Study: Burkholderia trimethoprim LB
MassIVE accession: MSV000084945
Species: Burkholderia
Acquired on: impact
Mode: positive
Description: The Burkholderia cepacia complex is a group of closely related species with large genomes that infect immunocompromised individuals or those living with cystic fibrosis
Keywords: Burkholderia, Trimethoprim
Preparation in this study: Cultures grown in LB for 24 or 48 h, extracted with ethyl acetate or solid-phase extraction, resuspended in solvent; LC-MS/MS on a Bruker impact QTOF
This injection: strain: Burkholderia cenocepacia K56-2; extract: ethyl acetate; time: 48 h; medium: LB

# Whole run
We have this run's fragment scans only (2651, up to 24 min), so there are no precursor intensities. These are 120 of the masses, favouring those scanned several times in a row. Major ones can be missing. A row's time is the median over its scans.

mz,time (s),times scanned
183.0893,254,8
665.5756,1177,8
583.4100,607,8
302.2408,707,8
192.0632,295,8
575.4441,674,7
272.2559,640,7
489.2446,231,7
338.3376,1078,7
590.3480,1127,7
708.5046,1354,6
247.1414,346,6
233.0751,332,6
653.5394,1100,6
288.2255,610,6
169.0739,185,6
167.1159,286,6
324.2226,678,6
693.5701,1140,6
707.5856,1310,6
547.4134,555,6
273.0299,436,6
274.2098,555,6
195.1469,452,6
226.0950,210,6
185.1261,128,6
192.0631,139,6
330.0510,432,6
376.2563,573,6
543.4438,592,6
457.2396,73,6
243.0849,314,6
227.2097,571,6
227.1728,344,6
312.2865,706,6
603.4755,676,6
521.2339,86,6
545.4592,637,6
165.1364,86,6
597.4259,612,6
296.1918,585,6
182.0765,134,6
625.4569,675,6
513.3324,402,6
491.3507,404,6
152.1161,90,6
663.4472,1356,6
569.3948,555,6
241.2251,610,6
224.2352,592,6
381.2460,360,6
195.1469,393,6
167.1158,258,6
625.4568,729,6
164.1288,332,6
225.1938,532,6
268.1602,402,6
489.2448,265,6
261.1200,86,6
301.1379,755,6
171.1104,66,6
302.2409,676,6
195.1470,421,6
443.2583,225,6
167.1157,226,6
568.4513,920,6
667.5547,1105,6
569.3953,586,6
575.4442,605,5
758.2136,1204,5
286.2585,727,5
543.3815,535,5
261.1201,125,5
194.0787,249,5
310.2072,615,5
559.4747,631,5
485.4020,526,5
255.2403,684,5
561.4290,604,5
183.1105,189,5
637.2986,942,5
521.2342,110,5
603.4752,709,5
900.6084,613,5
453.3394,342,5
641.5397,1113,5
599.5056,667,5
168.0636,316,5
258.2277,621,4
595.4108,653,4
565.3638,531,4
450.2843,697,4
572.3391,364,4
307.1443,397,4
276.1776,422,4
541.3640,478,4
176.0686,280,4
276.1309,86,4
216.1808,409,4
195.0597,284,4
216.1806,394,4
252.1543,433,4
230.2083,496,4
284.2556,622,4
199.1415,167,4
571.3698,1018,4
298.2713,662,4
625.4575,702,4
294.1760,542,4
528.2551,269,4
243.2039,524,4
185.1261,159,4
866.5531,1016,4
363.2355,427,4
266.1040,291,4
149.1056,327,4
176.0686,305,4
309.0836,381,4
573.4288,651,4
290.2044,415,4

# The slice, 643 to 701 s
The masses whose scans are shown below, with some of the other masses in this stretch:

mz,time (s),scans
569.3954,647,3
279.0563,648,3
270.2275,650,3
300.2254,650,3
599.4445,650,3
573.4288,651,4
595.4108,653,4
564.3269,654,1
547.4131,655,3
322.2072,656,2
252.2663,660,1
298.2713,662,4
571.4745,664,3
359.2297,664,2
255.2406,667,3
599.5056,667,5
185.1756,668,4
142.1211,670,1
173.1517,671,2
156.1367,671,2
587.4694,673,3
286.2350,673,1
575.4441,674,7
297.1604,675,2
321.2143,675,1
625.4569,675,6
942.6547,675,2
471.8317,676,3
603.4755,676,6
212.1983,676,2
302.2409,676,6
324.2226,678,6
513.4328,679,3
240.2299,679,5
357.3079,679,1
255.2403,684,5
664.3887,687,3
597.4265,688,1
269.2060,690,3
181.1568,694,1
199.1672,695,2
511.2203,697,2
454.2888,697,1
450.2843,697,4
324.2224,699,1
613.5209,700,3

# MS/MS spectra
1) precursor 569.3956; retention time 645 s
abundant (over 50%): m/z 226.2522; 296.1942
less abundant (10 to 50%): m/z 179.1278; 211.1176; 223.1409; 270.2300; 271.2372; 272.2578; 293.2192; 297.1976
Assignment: Best ion formula, uncertain: C26H54N6NaO6+. A better scan would help confirm this. (p = 0.70).
Peaks:
- 226.2522 C15H32N+
- 272.2578 C16H34NO2+

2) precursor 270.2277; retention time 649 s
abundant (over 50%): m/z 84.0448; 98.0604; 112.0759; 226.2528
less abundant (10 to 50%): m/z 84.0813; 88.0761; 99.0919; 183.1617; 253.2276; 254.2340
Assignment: By mass alone: 99.0919 C5H11N2+, 84.0813 C5H10N+.

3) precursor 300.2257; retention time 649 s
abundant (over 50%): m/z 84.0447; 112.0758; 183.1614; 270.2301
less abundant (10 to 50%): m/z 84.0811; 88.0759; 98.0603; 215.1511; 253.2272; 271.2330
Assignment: C15H30N3O3+; most likely C15H29N3O3 as [M+H]+. No structure assigned. (p = 0.76).
Peaks:
- 84.0447 C4H6NO+
- 84.0811 C5H10N+
- 88.0759 C4H10NO+
- 98.0603 C5H8NO+
- 112.0758 C6H10NO+ loss of C9H20N2O2

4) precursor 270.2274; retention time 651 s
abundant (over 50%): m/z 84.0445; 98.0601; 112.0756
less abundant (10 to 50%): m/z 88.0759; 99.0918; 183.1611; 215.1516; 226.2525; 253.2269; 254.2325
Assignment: By mass alone: 99.0918 C5H11N2+.

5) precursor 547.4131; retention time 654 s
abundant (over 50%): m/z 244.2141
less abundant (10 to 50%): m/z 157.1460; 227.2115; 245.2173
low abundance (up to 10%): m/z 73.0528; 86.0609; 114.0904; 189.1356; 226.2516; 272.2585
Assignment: Best ion formula, uncertain: C26H55N6O6+. (p = 0.77).
Peaks:
- 86.0609 C4H8NO+
- 114.0904 C6H12NO+
- 226.2516 C15H32N+
- 227.2115 C13H27N2O+
- 244.2141 C11H26N5O+
- 272.2585 C16H34NO2+

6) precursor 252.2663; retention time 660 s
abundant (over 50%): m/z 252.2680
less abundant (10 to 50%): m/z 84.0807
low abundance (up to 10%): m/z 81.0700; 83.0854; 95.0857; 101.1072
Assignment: Composition C17H34N+; not identified further. (p = 0.99).
Peaks:
- 81.0700 C6H9+ loss of C11H25N
- 83.0854 C6H11+ loss of C11H23N
- 84.0807 C5H10N+ loss of C12H24
- 95.0857 C7H11+ loss of C10H23N
- 252.2680 C17H34N+ (precursor)

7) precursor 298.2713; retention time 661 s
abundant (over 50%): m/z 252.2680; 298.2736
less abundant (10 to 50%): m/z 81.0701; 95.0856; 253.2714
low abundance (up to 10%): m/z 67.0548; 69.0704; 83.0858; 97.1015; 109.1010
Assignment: C18H36NO2+; most likely C18H35NO2 as [M+H]+. No structure assigned. (p = 0.95).
Peaks:
- 81.0701 C6H9+
- 83.0858 C6H11+
- 95.0856 C7H11+
- 109.1010 C8H13+ loss of C10H23NO2
- 252.2680 C17H34N+ loss of CH2O2
- 298.2736 C18H36NO2+ (precursor)
Candidates for C18H35NO2 [M+H]+, with the chance of each:
- 0.41 2-aminooctadec-9-enoic acid, CCCCCCCCC=CCCCCCCC(N)C(=O)O
- 0.06 6-dodecylpiperidine-2-carboxylic acid, CCCCCCCCCCCCC1CCCC(C(=O)O)N1
- 0.53 none of these

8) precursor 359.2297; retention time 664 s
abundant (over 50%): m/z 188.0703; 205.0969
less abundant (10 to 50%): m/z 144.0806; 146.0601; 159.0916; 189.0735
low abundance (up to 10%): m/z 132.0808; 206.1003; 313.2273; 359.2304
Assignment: [M+H]+ of C10:0 N-Acyl Tryptophan (C21H30N2O3); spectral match. CCCCCCCCCC(=O)NC(Cc1c[nH]c2ccccc12)C(=O)O Regioisomers cannot be ruled out by MS2.
Peaks:
- 132.0808 C9H10N+
- 144.0806 C10H10N+
- 146.0601 C9H8NO+
- 159.0916 C10H11N2+ tryptophan immonium
- 188.0703 C11H10NO2+ loss of C10H21NO
- 205.0969 C11H13N2O2+ loss of C10H18O
- 313.2273 C20H29N2O+ loss of CH2O2
- 359.2304 C21H31N2O3+ (precursor)

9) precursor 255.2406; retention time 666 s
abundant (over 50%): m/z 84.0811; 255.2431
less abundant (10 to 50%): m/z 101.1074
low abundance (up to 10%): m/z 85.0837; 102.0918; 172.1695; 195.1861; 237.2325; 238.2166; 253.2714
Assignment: C15H31N2O+; most likely C15H30N2O as [M+H]+. No structure assigned. (p = 0.92).
Peaks:
- 84.0811 C5H10N+ loss of C10H21NO
- 101.1074 C5H13N2+ loss of C10H18O
- 102.0918 C5H12NO+ loss of C10H19N
- 172.1695 C10H22NO+ loss of C5H9N
- 195.1861 C12H23N2+ loss of C3H8O
- 237.2325 C15H29N2+ loss of H2O
- 238.2166 C15H28NO+ loss of NH3
- 255.2431 C15H31N2O+ (precursor)

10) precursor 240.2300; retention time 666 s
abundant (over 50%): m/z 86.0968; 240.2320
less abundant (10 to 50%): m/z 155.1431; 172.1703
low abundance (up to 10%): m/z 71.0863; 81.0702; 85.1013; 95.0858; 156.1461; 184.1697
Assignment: Composition C15H30NO+; not identified further. (p = 1.00). Likely class: Fatty Acyls.
Peaks:
- 71.0863 C5H11+ loss of C10H19NO
- 81.0702 C6H9+ loss of C9H21NO
- 85.1013 C6H13+ loss of C9H17NO
- 86.0968 C5H12N+ loss of C10H18O
- 95.0858 C7H11+ loss of C8H19NO
- 155.1431 C10H19O+ loss of C5H11N
- 172.1703 C10H22NO+ loss of C5H8
- 184.1697 C11H22NO+ loss of C4H8
- 240.2320 C15H30NO+ (precursor)
Candidates for C15H31NO2 [M+H-H2O]+, with the chance of each:
- 0.14 N-(4-hydroxypentyl)decanamide, CCCCCCCCCC(=O)NCCCC(C)O
- 0.03 N-(3-hydroxypentyl)decanamide, CCCCCCCCCC(=O)NCCC(O)CC
- 0.83 none of these

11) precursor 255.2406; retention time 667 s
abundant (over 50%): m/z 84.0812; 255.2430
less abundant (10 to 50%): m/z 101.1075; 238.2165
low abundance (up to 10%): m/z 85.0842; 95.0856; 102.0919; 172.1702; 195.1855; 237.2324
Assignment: Composition C15H31N2O+; not identified further. (p = 1.00).
Peaks:
- 84.0812 C5H10N+ loss of C10H21NO
- 101.1075 C5H13N2+ loss of C10H18O
- 102.0919 C5H12NO+ loss of C10H19N
- 172.1702 C10H22NO+ loss of C5H9N
- 195.1855 C12H23N2+ loss of C3H8O
- 237.2324 C15H29N2+ loss of H2O
- 238.2165 C15H28NO+ loss of NH3
- 255.2430 C15H31N2O+ (precursor)

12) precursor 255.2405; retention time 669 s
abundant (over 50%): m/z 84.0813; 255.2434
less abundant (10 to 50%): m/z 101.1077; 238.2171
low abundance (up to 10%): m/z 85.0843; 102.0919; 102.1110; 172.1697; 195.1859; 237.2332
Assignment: Composition C15H31N2O+; not identified further. (p = 1.00).
Peaks:
- 84.0813 C5H10N+ loss of C10H21NO
- 101.1077 C5H13N2+ loss of C10H18O
- 172.1697 C10H22NO+ loss of C5H9N
- 195.1859 C12H23N2+ loss of C3H8O
- 237.2332 C15H29N2+ loss of H2O
- 238.2171 C15H28NO+ loss of NH3
- 255.2434 C15H31N2O+ (precursor)

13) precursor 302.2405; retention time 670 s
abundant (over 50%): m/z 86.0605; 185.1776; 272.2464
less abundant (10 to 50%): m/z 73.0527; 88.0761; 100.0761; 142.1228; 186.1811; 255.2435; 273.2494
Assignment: C15H32N3O3+; most likely C15H31N3O3 as [M+H]+. No structure assigned. (p = 0.88).
Peaks:
- 86.0605 C4H8NO+
- 88.0761 C4H10NO+
- 100.0761 C5H10NO+
- 142.1228 C8H16NO+ loss of C7H16N2O2
Candidates for C15H31N3O3 [M+H]+, with the chance of each:
- 0.18 CCCCCCCCCC(=O)NCC(C(C)C)[N+]([O-])=NO (in silico)
- 0.82 none of these

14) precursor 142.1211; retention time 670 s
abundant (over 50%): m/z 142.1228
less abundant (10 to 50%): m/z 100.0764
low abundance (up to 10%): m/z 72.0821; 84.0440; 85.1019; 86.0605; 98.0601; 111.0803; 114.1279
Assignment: C8H16NO+; most likely C8H15NO as [M+H]+. No structure assigned. (p = 0.93).
Peaks:
- 72.0821 C4H10N+ loss of C4H6O
- 84.0440 C4H6NO+ loss of C4H10
- 85.1019 C6H13+ loss of C2H3NO
- 86.0605 C4H8NO+ loss of C4H8
- 98.0601 C5H8NO+ loss of C3H8
- 100.0764 C5H10NO+ loss of C3H6
- 111.0803 C7H11O+ loss of CH5N
- 114.1279 C7H16N+ loss of CO
- 142.1228 C8H16NO+ (precursor)

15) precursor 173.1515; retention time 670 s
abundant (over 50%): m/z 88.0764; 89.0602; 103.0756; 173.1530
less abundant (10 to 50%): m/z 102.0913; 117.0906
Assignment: C10H21O2+; most likely C10H20O2 as [M+H]+. No structure assigned. (p = 0.99). Likely class: Fatty Acyls.
Peaks:
- 103.0756 C5H11O2+ loss of C5H10
- 117.0906 C6H13O2+ loss of C4H8
- 173.1530 C10H21O2+ (precursor)
Candidates for C10H20O2 [M+H]+, with the chance of each:
- 0.44 Methyl nonanoate, CCCCCCCCC(=O)OC
- 0.17 Capric acid, CCCCCCCCCC(=O)O
- 0.39 none of these

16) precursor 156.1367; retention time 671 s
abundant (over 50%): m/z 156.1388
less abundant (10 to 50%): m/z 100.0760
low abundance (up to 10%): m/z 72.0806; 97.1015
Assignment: C9H18NO+; most likely C9H17NO as [M+H]+. No structure assigned. (p = 0.97).
Peaks:
- 72.0806 C4H10N+ loss of C5H8O
- 97.1015 C7H13+ loss of C2H5NO
- 100.0760 C5H10NO+ loss of C4H8
- 156.1388 C9H18NO+ (precursor)

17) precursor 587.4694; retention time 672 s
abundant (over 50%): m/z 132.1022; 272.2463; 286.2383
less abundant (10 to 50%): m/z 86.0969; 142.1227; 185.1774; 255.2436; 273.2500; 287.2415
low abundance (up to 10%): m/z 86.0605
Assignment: By mass alone: 86.0969 C5H12N+, 86.0605 C4H8NO+.

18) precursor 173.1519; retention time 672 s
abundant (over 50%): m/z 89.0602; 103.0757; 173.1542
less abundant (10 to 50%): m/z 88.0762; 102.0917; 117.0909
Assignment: C10H21O2+; most likely C10H20O2 as [M+H]+. No structure assigned. (p = 0.99). Likely class: Fatty Acyls.
Peaks:
- 103.0757 C5H11O2+ loss of C5H10
- 117.0909 C6H13O2+ loss of C4H8
- 173.1542 C10H21O2+ (precursor)
Candidates for C10H20O2 [M+H]+, with the chance of each:
- 0.44 Methyl nonanoate, CCCCCCCCC(=O)OC
- 0.17 Capric acid, CCCCCCCCCC(=O)O
- 0.39 none of these

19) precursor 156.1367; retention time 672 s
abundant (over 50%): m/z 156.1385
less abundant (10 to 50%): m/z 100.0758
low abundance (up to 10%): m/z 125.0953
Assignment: C9H18NO+; most likely C9H17NO as [M+H]+. No structure assigned. A better scan would help confirm this. (p = 0.88).
Peaks:
- 100.0758 C5H10NO+ loss of C4H8
- 125.0953 C8H13O+ loss of CH5N
- 156.1385 C9H18NO+ (precursor)

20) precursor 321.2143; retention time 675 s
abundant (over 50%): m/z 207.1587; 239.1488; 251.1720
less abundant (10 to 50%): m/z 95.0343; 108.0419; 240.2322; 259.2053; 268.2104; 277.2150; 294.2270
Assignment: Unknown.

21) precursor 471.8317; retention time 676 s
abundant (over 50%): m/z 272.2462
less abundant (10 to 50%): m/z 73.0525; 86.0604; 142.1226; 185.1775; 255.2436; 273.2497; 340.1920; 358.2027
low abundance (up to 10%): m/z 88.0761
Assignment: By mass alone: 88.0761 C4H10NO+, 86.0604 C4H8NO+.

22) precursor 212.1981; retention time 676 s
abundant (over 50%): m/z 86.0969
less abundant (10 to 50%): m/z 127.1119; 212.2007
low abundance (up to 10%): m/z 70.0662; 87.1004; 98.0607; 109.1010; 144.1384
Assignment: Composition C13H26NO+; not identified further. (p = 1.00).
Peaks:
- 70.0662 C4H8N+ loss of C9H18O
- 86.0969 C5H12N+ loss of C8H14O
- 98.0607 C5H8NO+ loss of C8H18
- 109.1010 C8H13+ loss of C5H13NO
- 127.1119 C8H15O+ loss of C5H11N
- 144.1384 C8H18NO+ loss of C5H8
- 212.2007 C13H26NO+ (precursor)
Candidates for C13H27NO2 [M+H-H2O]+, with the chance of each:
- 0.07 N-(4-hydroxypentyl)octanamide, CCCCCCCC(=O)NCCCC(C)O
- 0.03 N-(2-hydroxy-2-methylbutyl)octanamide, CCCCCCCC(=O)NCC(C)(O)CC
- 0.90 none of these

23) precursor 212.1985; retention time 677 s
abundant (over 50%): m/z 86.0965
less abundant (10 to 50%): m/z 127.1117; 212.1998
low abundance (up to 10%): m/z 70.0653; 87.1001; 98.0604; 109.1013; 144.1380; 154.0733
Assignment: Composition C13H26NO+; not identified further. (p = 1.00).
Peaks:
- 86.0965 C5H12N+ loss of C8H14O
- 127.1117 C8H15O+ loss of C5H11N
- 212.1998 C13H26NO+ (precursor)
Candidates for C13H27NO2 [M+H-H2O]+, with the chance of each:
- 0.07 N-(4-hydroxypentyl)octanamide, CCCCCCCC(=O)NCCCC(C)O
- 0.03 N-(2-hydroxy-2-methylbutyl)octanamide, CCCCCCCC(=O)NCC(C)(O)CC
- 0.90 none of these

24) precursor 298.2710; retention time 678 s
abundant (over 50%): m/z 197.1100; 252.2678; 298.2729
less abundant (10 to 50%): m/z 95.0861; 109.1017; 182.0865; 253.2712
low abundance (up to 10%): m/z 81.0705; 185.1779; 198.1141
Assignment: C18H36NO2+; most likely C18H35NO2 as [M+H]+. No structure assigned. (p = 0.93).
Peaks:
- 81.0705 C6H9+
- 95.0861 C7H11+
- 109.1017 C8H13+ loss of C10H23NO2
- 252.2678 C17H34N+ loss of CH2O2
- 298.2729 C18H36NO2+ (precursor)
Candidates for C18H35NO2 [M+H]+, with the chance of each:
- 0.10 2-aminooctadec-9-enoic acid, CCCCCCCCC=CCCCCCCC(N)C(=O)O
- 0.07 CCCCCCCCCCCCNC1(C(=O)O)CCCC1
- 0.05 azacyclooctadecane-2-carboxylic acid, O=C(O)C1CCCCCCCCCCCCCCCCN1
- 0.05 CCCCCCCCCCCCCN1CCCC1C(=O)O
- 0.04 6-dodecylpiperidine-2-carboxylic acid, CCCCCCCCCCCCC1CCCC(C(=O)O)N1
- 0.69 none of these

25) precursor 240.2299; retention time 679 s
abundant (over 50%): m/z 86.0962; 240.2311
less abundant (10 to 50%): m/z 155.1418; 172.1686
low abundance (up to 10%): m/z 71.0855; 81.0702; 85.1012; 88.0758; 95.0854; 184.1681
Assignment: Composition C15H30NO+; not identified further. (p = 1.00).
Peaks:
- 71.0855 C5H11+ loss of C10H19NO
- 81.0702 C6H9+ loss of C9H21NO
- 85.1012 C6H13+ loss of C9H17NO
- 86.0962 C5H12N+ loss of C10H18O
- 88.0758 C4H10NO+ loss of C11H20
- 95.0854 C7H11+ loss of C8H19NO
- 155.1418 C10H19O+ loss of C5H11N
- 172.1686 C10H22NO+ loss of C5H8
- 184.1681 C11H22NO+ loss of C4H8
- 240.2311 C15H30NO+ (precursor)
Candidates for C15H31NO2 [M+H-H2O]+, with the chance of each:
- 0.14 N-(4-hydroxypentyl)decanamide, CCCCCCCCCC(=O)NCCCC(C)O
- 0.03 N-(3-hydroxypentyl)decanamide, CCCCCCCCCC(=O)NCCC(O)CC
- 0.83 none of these

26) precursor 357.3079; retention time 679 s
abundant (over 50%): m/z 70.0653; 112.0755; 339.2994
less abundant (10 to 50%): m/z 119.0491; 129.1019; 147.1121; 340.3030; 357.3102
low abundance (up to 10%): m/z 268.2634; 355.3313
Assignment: C20H41N2O3+; most likely C20H40N2O3 as [M+H]+. No structure assigned. (p = 0.97).
Peaks:
- 70.0653 C4H8N+
- 112.0755 C6H10NO+
- 119.0491 C8H7O+
- 129.1019 C6H13N2O+
- 147.1121 C6H15N2O2+
- 268.2634 C17H34NO+ loss of C3H7NO2
- 339.2994 C20H39N2O2+ loss of H2O
- 357.3102 C20H41N2O3+ (precursor)

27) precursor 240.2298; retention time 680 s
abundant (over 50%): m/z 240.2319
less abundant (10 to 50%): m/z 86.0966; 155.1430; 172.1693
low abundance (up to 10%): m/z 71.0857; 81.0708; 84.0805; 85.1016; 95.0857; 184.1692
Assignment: Composition C15H30NO+; not identified further. (p = 1.00). Likely class: Fatty Acyls.
Peaks:
- 71.0857 C5H11+ loss of C10H19NO
- 81.0708 C6H9+ loss of C9H21NO
- 84.0805 C5H10N+ loss of C10H20O
- 85.1016 C6H13+ loss of C9H17NO
- 86.0966 C5H12N+ loss of C10H18O
- 95.0857 C7H11+ loss of C8H19NO
- 155.1430 C10H19O+ loss of C5H11N
- 172.1693 C10H22NO+ loss of C5H8
- 184.1692 C11H22NO+ loss of C4H8
- 240.2319 C15H30NO+ (precursor)
Candidates for C15H31NO2 [M+H-H2O]+, with the chance of each:
- 0.14 N-(4-hydroxypentyl)decanamide, CCCCCCCCCC(=O)NCCCC(C)O
- 0.03 N-(3-hydroxypentyl)decanamide, CCCCCCCCCC(=O)NCCC(O)CC
- 0.83 none of these

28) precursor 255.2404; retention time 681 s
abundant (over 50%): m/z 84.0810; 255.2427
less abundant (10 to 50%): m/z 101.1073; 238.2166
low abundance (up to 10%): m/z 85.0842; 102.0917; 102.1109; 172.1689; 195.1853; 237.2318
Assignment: C15H31N2O+; most likely C15H30N2O as [M+H]+. No structure assigned. (p = 0.92).
Peaks:
- 84.0810 C5H10N+ loss of C10H21NO
- 101.1073 C5H13N2+ loss of C10H18O
- 172.1689 C10H22NO+ loss of C5H9N
- 195.1853 C12H23N2+ loss of C3H8O
- 237.2318 C15H29N2+ loss of H2O
- 238.2166 C15H28NO+ loss of NH3
- 255.2427 C15H31N2O+ (precursor)

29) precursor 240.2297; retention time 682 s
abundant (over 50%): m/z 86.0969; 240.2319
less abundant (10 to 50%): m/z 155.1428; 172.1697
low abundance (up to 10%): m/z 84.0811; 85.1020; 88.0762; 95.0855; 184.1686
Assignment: Composition C15H30NO+; not identified further. (p = 1.00).
Peaks:
- 84.0811 C5H10N+ loss of C10H20O
- 85.1020 C6H13+ loss of C9H17NO
- 86.0969 C5H12N+ loss of C10H18O
- 88.0762 C4H10NO+ loss of C11H20
- 95.0855 C7H11+ loss of C8H19NO
- 155.1428 C10H19O+ loss of C5H11N
- 172.1697 C10H22NO+ loss of C5H8
- 184.1686 C11H22NO+ loss of C4H8
- 240.2319 C15H30NO+ (precursor)
Candidates for C15H31NO2 [M+H-H2O]+, with the chance of each:
- 0.14 N-(4-hydroxypentyl)decanamide, CCCCCCCCCC(=O)NCCCC(C)O
- 0.03 N-(3-hydroxypentyl)decanamide, CCCCCCCCCC(=O)NCCC(O)CC
- 0.83 none of these

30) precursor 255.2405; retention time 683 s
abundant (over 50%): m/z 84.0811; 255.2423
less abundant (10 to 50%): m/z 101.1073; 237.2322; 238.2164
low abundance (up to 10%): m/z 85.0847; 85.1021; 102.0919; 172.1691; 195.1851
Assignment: C15H31N2O+; most likely C15H30N2O as [M+H]+. No structure assigned. (p = 0.92).
Peaks:
- 84.0811 C5H10N+ loss of C10H21NO
- 101.1073 C5H13N2+ loss of C10H18O
- 102.0919 C5H12NO+ loss of C10H19N
- 172.1691 C10H22NO+ loss of C5H9N
- 195.1851 C12H23N2+ loss of C3H8O
- 237.2322 C15H29N2+ loss of H2O
- 238.2164 C15H28NO+ loss of NH3
- 255.2423 C15H31N2O+ (precursor)

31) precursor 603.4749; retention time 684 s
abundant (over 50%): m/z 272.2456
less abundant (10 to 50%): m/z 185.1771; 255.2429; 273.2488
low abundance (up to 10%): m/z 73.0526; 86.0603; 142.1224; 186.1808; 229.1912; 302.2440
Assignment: This mass peaks at the same time as that of scan 13, and the two masses fit one molecule, C15H31N3O3, as [M+H]+ there and [2M+H]+ here. The ion is then C30H63N6O6+.
Peaks:
- 86.0603 C4H8NO+
- 142.1224 C8H16NO+
- 255.2429 C15H31N2O+
- 302.2440 C15H32N3O3+
Candidates for C15H31N3O3 [2M+H]+, with the chance of each:
- 0.21 CCCCCCCCCC(=O)NCC(C(C)C)[N+]([O-])=NO (in silico)
- 0.79 none of these

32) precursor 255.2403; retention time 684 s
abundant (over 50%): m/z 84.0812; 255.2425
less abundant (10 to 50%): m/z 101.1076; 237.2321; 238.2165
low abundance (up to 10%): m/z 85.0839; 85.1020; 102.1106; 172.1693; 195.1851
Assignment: C15H31N2O+; most likely C15H30N2O as [M+H]+. No structure assigned. (p = 0.92).
Peaks:
- 84.0812 C5H10N+ loss of C10H21NO
- 101.1076 C5H13N2+ loss of C10H18O
- 172.1693 C10H22NO+ loss of C5H9N
- 195.1851 C12H23N2+ loss of C3H8O
- 237.2321 C15H29N2+ loss of H2O
- 238.2165 C15H28NO+ loss of NH3
- 255.2425 C15H31N2O+ (precursor)

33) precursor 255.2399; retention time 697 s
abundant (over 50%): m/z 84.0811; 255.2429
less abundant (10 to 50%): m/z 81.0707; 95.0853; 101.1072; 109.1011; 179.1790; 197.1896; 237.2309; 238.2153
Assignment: C15H31N2O+; most likely C15H30N2O as [M+H]+. No structure assigned. (p = 0.73).
Peaks:
- 81.0707 C6H9+ loss of C9H22N2O
- 84.0811 C5H10N+ loss of C10H21NO
- 95.0853 C7H11+ loss of C8H20N2O
- 101.1072 C5H13N2+ loss of C10H18O
- 109.1011 C8H13+ loss of C7H18N2O
- 179.1790 C13H23+ loss of C2H8N2O
- 197.1896 C13H25O+ loss of C2H6N2
- 237.2309 C15H29N2+ loss of H2O
- 238.2153 C15H28NO+ loss of NH3
- 255.2429 C15H31N2O+ (precursor)

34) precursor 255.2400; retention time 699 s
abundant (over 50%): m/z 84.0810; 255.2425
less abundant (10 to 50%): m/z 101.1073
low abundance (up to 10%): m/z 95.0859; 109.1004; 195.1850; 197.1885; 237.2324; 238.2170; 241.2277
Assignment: C15H31N2O+; most likely C15H30N2O as [M+H]+. No structure assigned. (p = 0.73).
Peaks:
- 84.0810 C5H10N+ loss of C10H21NO
- 95.0859 C7H11+ loss of C8H20N2O
- 101.1073 C5H13N2+ loss of C10H18O
- 109.1004 C8H13+ loss of C7H18N2O
- 195.1850 C12H23N2+ loss of C3H8O
- 197.1885 C13H25O+ loss of C2H6N2
- 237.2324 C15H29N2+ loss of H2O
- 238.2170 C15H28NO+ loss of NH3
- 241.2277 C14H29N2O+ loss of CH2
- 255.2425 C15H31N2O+ (precursor)

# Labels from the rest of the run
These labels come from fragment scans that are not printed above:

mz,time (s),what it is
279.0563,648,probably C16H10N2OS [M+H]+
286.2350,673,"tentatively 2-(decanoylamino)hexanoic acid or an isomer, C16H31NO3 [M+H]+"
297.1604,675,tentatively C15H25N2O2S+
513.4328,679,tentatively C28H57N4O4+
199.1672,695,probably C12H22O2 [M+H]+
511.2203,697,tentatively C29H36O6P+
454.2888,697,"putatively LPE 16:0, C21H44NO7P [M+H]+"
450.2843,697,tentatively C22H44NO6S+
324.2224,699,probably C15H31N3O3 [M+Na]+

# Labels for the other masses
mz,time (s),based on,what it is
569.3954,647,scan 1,tentatively C26H54N6NaO6+
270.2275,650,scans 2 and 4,unassigned
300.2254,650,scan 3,probably C15H29N3O3 [M+H]+
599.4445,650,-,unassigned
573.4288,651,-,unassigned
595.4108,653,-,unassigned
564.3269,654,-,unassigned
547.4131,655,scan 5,tentatively C26H55N6O6+
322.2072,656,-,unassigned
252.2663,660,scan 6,C17H34N+
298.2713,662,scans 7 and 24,probably C18H35NO2 [M+H]+
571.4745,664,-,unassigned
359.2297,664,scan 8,"putatively C10:0 N-Acyl Tryptophan, C21H30N2O3 [M+H]+"
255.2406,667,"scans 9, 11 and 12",probably C15H30N2O [M+H]+
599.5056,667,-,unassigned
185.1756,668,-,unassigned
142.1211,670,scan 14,probably C8H15NO [M+H]+
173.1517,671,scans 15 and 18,probably C10H20O2 [M+H]+
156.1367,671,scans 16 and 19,probably C9H17NO [M+H]+
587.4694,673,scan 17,unassigned
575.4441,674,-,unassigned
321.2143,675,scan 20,unassigned
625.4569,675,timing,probably [2M+Na]+ of the molecule that gives 302.2409 (C15H31N3O3)
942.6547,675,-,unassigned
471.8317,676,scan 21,unassigned
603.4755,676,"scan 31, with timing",probably [2M+H]+ of the molecule that gives 302.2409 (C15H31N3O3)
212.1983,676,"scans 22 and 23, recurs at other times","C13H26NO+ (perhaps background, or a peak's tail)"
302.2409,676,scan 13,probably C15H31N3O3 [M+H]+
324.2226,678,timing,probably [M+Na]+ of the molecule that gives 302.2409 (C15H31N3O3)
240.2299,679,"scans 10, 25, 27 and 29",C15H30NO+
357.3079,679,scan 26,probably C20H40N2O3 [M+H]+
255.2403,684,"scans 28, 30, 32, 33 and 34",probably C15H30N2O [M+H]+
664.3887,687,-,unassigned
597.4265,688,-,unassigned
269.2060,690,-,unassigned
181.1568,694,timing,probably [M+H-H2O]+ of the molecule that gives 199.1672 (C12H22O2)
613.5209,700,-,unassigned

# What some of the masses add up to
- At 676 s, 4 masses probably come from one molecule, C15H31N3O3: 302.2409 [M+H]+, 324.2226 [M+Na]+, 603.4755 [2M+H]+ and 625.4569 [2M+Na]+.
- At 695 s, 2 masses probably come from one molecule, C12H22O2: 199.1672 [M+H]+ and 181.1568 [M+H-H2O]+.